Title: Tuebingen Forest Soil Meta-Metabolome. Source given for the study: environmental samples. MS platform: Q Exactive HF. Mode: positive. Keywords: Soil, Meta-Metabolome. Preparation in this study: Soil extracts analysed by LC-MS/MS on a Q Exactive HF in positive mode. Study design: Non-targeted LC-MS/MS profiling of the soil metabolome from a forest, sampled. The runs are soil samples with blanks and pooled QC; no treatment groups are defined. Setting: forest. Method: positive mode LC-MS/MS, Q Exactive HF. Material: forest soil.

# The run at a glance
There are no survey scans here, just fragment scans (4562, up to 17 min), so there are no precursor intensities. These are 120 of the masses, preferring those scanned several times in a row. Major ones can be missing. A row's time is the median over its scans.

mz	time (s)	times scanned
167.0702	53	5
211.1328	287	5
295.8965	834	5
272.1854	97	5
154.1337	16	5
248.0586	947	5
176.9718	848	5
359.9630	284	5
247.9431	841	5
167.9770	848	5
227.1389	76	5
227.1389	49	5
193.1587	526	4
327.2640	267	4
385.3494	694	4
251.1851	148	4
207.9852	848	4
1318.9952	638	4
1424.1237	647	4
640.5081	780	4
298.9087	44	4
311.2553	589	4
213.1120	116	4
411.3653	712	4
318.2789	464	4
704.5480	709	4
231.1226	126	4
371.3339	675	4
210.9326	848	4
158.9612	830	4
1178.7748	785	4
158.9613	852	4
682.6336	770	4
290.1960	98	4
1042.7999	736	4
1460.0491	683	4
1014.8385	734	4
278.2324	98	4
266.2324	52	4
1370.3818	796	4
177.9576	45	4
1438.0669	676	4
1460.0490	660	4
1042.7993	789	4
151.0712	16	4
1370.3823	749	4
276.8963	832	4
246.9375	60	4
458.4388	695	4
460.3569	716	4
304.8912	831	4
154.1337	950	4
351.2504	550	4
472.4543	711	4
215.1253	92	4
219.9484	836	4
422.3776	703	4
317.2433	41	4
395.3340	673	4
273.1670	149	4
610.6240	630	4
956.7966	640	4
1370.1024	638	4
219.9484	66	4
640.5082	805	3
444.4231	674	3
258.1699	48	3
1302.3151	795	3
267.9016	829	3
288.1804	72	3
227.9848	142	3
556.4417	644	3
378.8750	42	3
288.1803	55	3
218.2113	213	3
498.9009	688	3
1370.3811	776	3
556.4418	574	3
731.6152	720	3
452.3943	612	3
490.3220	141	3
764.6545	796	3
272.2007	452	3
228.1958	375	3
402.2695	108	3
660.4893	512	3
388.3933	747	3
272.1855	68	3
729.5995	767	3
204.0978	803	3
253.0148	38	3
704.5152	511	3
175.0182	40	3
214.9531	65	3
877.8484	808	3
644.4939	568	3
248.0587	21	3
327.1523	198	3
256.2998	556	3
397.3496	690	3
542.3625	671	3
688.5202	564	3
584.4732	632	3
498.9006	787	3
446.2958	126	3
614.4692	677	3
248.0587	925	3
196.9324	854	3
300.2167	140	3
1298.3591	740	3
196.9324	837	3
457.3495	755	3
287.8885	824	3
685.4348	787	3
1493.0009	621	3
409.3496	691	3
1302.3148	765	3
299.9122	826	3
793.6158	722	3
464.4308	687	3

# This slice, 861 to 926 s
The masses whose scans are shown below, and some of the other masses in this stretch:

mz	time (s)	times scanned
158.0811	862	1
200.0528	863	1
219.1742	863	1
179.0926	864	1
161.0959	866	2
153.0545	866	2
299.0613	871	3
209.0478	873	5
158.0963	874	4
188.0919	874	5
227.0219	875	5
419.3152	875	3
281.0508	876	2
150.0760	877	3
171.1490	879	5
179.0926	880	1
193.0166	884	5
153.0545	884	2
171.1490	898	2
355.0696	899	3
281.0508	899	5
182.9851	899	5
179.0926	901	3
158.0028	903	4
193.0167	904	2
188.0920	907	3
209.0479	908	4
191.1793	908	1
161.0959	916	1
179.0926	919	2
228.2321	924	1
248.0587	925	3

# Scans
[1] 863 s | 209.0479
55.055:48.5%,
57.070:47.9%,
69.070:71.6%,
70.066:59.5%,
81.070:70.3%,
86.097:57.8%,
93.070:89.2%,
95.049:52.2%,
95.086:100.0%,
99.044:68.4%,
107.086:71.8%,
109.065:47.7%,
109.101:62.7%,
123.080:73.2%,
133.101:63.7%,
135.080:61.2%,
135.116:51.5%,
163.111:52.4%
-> Likely siloxane background ion. A better scan would help confirm this.

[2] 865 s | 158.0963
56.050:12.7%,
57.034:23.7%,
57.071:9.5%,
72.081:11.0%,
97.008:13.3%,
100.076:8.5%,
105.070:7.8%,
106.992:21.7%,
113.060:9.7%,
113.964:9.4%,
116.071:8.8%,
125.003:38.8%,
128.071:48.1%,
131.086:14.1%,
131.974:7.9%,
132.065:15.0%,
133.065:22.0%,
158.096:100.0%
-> Losses from the precursor: HCN to 131.086. Low-mass fragments fit 131.086 C10H11+, 105.070 C8H9+. No confident formula. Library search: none.

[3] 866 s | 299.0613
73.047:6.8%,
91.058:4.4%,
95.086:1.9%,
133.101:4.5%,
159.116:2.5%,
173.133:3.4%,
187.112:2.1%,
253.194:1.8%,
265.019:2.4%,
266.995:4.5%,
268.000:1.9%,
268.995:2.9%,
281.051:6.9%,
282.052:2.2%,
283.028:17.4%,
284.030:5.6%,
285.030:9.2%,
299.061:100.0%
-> Likely metal adduct ion. A better scan would help confirm this.

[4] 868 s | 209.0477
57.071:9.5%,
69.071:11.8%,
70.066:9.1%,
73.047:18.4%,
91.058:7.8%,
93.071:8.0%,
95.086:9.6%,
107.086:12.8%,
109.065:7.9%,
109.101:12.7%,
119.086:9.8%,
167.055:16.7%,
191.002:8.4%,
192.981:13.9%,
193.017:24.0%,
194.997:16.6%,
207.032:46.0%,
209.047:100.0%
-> Likely siloxane background ion. A better scan would help confirm this.

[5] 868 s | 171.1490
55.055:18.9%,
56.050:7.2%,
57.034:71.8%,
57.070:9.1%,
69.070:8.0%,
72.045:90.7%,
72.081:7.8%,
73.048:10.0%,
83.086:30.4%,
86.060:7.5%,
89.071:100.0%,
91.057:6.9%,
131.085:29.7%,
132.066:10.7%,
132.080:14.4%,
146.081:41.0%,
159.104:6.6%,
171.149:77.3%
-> C9H19N2O+; most likely C9H18N2O as [M+H]+. No structure assigned.
Assigned peaks:
55.055 C4H7+
56.050 C3H6N+
57.034 C3H5O+
57.070 C4H9+
69.070 C5H9+
72.045 C3H6NO+
72.081 C4H10N+
83.086 C6H11+
86.060 C4H8NO+
89.071 C3H9N2O+
171.149 precursor

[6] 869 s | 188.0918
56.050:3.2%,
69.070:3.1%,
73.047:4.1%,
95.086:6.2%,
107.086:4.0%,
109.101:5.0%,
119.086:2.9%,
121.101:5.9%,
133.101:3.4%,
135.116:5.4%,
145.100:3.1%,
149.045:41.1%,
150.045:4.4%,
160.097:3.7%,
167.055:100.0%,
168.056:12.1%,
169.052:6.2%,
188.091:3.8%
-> Likely siloxane background ion.

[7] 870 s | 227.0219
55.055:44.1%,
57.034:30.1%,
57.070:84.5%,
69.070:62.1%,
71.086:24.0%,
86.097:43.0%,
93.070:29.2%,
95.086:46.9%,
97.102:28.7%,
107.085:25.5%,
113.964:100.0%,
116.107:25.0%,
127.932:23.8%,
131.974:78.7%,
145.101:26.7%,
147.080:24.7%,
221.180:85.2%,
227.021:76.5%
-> Low-mass fragments fit 71.086 C5H11+, 69.070 C5H9+, 57.070 C4H9+. No confident formula. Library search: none.

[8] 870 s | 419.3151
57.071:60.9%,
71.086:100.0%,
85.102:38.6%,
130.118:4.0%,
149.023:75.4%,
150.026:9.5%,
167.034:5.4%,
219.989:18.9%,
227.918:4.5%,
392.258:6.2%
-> C26H43O4+; most likely C26H42O4 as [M+H]+. No structure assigned. Likely class: Benzene and substituted derivatives.
Assigned peaks:
57.071 C4H9+
71.086 C5H11+
85.102 C6H13+
149.023 C8H5O3+
167.034 C8H7O4+

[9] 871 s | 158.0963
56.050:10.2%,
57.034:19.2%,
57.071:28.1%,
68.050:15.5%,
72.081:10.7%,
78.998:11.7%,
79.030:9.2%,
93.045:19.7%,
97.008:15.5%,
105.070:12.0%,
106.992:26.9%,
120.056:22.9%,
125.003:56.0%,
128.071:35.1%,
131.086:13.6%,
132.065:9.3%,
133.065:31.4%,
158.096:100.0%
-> Losses from the precursor: HCN to 131.086. Low-mass fragments fit 131.086 C10H11+, 105.070 C8H9+, 68.050 C4H6N+, 56.050 C3H6N+. No confident formula. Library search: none.

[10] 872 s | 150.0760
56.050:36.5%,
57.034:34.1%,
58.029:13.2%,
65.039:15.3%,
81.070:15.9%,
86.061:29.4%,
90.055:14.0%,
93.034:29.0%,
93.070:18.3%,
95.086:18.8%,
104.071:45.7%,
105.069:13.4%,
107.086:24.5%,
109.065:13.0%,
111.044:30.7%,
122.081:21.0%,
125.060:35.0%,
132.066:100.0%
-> C5H12NO4+; most likely C5H11NO4 as [M+H]+. No structure assigned. A better scan would help confirm this.
Assigned peaks:
56.050 C3H6N+
57.034 C3H5O+
58.029 C2H4NO+
86.061 C4H8NO+
90.055 C3H8NO2+
104.071 C4H10NO2+
122.081 C4H12NO3+
132.066 C5H10NO3+

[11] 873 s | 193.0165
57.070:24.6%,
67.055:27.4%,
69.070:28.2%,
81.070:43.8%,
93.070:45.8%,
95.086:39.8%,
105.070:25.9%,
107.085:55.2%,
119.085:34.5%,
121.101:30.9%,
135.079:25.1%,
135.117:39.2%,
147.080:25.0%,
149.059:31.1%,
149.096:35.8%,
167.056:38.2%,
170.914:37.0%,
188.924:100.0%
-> Low-mass fragments fit 69.070 C5H9+, 67.055 C5H7+, 57.070 C4H9+. No confident formula. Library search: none.

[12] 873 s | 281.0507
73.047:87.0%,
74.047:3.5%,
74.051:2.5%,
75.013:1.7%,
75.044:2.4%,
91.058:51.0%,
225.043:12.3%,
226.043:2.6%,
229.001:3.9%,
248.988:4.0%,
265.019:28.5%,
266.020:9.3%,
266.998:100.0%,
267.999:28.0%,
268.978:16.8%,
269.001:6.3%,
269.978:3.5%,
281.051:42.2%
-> Likely siloxane background ion.

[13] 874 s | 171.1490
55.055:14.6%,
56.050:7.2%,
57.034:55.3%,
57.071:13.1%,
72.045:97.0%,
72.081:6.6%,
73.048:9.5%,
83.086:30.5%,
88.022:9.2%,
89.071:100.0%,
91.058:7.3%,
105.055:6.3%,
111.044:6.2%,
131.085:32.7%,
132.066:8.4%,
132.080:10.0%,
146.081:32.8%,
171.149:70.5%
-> C9H19N2O+; most likely C9H18N2O as [M+H]+. No structure assigned.
Assigned peaks:
55.055 C4H7+
56.050 C3H6N+
57.034 C3H5O+
57.071 C4H9+
72.045 C3H6NO+
72.081 C4H10N+
83.086 C6H11+
89.071 C3H9N2O+
171.149 precursor

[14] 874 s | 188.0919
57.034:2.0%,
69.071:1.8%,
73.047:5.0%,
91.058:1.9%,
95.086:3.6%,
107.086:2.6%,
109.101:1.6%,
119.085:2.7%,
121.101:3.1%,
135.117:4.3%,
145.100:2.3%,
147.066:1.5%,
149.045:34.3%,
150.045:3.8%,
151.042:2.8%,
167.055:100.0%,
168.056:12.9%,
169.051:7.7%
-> Likely siloxane background ion.

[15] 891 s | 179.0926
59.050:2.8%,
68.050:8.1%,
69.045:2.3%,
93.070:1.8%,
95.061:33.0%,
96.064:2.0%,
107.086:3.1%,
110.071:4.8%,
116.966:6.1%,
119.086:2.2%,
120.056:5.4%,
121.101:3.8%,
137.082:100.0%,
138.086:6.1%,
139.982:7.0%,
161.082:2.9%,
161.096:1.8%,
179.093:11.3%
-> Ion formula C8H11N4O+; adduct and structure open.
Assigned peaks:
68.050 C4H6N+
95.061 C5H7N2+
110.071 C5H8N3+
120.056 C6H6N3+
137.082 C6H9N4+
179.093 precursor

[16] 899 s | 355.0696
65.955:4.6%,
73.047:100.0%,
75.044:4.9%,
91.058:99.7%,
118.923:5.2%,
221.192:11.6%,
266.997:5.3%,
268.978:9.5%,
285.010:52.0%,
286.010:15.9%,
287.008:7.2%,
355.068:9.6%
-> Likely siloxane background ion.

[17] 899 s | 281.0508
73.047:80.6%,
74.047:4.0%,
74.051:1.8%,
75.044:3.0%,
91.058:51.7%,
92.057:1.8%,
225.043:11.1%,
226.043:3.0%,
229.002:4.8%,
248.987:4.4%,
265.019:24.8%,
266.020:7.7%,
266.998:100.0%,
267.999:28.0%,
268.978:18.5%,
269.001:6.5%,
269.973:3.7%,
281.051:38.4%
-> Likely siloxane background ion.

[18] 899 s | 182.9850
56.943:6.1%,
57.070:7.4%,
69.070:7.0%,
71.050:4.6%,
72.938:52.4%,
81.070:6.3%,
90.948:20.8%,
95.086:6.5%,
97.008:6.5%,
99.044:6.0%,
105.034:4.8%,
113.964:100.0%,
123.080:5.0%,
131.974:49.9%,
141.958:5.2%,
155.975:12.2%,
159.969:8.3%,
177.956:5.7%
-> Likely inorganic or metal-containing ion. A better scan would help confirm this.

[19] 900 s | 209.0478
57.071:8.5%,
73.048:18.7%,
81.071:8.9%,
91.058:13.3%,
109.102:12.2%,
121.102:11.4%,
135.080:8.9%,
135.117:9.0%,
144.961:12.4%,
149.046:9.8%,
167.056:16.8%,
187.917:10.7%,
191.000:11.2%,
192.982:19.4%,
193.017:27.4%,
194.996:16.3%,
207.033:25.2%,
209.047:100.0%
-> No confident formula. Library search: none.

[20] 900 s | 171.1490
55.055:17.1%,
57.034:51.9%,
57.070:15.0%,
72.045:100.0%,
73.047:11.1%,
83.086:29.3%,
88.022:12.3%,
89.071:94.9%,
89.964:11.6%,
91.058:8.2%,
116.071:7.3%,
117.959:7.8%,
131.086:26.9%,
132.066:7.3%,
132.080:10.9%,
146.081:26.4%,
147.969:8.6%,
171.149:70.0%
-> C9H19N2O+; most likely C9H18N2O as [M+H]+. No structure assigned.
Assigned peaks:
55.055 C4H7+
57.034 C3H5O+
57.070 C4H9+
72.045 C3H6NO+
83.086 C6H11+
89.071 C3H9N2O+
171.149 precursor

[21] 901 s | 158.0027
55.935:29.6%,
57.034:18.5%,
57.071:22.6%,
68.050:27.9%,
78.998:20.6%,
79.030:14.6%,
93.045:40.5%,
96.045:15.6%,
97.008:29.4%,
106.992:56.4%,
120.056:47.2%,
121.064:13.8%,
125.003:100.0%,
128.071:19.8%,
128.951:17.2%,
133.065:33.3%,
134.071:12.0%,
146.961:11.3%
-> Low-mass fragments fit 79.030 C4H3N2+. No confident formula. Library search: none.

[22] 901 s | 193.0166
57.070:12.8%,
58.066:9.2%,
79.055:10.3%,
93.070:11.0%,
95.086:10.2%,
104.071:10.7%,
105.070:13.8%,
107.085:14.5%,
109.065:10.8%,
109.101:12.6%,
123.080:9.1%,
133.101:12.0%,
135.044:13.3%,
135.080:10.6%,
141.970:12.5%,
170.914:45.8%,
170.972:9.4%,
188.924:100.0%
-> Low-mass fragments fit 57.070 C4H9+. No confident formula. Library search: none.

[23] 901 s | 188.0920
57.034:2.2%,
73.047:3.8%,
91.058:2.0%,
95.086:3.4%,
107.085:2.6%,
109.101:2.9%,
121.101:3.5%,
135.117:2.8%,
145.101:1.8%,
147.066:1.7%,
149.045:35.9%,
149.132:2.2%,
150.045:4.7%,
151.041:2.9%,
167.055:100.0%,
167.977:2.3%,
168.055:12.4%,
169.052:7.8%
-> Likely siloxane background ion.

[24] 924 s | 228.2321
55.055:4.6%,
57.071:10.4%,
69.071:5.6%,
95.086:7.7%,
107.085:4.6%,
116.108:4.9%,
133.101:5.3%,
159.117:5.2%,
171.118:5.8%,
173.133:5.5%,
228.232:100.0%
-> Tentatively Tetradecanamide, CCCCCCCCCCCCCC(N)=O or a related isomer (C14H29NO, [M+H]+).
Assigned peaks:
55.055 C4H7+
57.071 C4H9+
69.071 C5H9+
95.086 C7H11+
107.085 C8H11+
116.108 C6H14NO+
228.232 precursor

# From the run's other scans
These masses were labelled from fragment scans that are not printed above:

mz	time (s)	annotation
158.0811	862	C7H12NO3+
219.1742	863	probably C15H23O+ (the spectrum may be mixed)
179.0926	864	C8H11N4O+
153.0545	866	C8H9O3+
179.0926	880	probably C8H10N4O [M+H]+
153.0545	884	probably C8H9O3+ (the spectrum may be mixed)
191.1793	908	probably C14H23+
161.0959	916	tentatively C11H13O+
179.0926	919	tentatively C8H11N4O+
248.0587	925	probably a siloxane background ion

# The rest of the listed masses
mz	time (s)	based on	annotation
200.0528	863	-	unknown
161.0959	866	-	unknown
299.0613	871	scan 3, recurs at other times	probably a metal adduct ion (perhaps background, or a peak's tail)
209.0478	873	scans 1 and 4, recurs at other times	probably a siloxane background ion (perhaps background, or a peak's tail)
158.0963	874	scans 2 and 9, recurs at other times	unknown (perhaps background, or a peak's tail)
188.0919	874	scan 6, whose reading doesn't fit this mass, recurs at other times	unknown (perhaps background, or a peak's tail)
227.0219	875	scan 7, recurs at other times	unknown (perhaps background, or a peak's tail)
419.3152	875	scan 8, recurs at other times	probably C26H42O4 [M+H]+ (perhaps background, or a peak's tail)
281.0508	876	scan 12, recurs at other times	probably a siloxane background ion (perhaps background, or a peak's tail)
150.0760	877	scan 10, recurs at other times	probably C5H11NO4 [M+H]+ (perhaps background, or a peak's tail)
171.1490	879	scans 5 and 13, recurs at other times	probably C9H18N2O [M+H]+ (perhaps background, or a peak's tail)
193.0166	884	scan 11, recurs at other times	unknown (perhaps background, or a peak's tail)
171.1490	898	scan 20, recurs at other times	probably C9H18N2O [M+H]+ (perhaps background, or a peak's tail)
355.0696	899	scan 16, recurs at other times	probably a siloxane background ion (perhaps background, or a peak's tail)
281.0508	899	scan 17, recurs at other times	probably a siloxane background ion (perhaps background, or a peak's tail)
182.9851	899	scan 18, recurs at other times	probably an inorganic or metal-containing ion (perhaps background, or a peak's tail)
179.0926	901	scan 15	C8H11N4O+
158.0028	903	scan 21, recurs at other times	unknown (perhaps background, or a peak's tail)
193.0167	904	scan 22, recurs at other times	unknown (perhaps background, or a peak's tail)
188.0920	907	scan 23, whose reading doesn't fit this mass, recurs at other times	unknown (perhaps background, or a peak's tail)
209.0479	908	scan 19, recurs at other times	unknown (perhaps background, or a peak's tail)
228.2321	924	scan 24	tentatively Tetradecanamide or an isomer, C14H29NO [M+H]+, usually a lab contaminant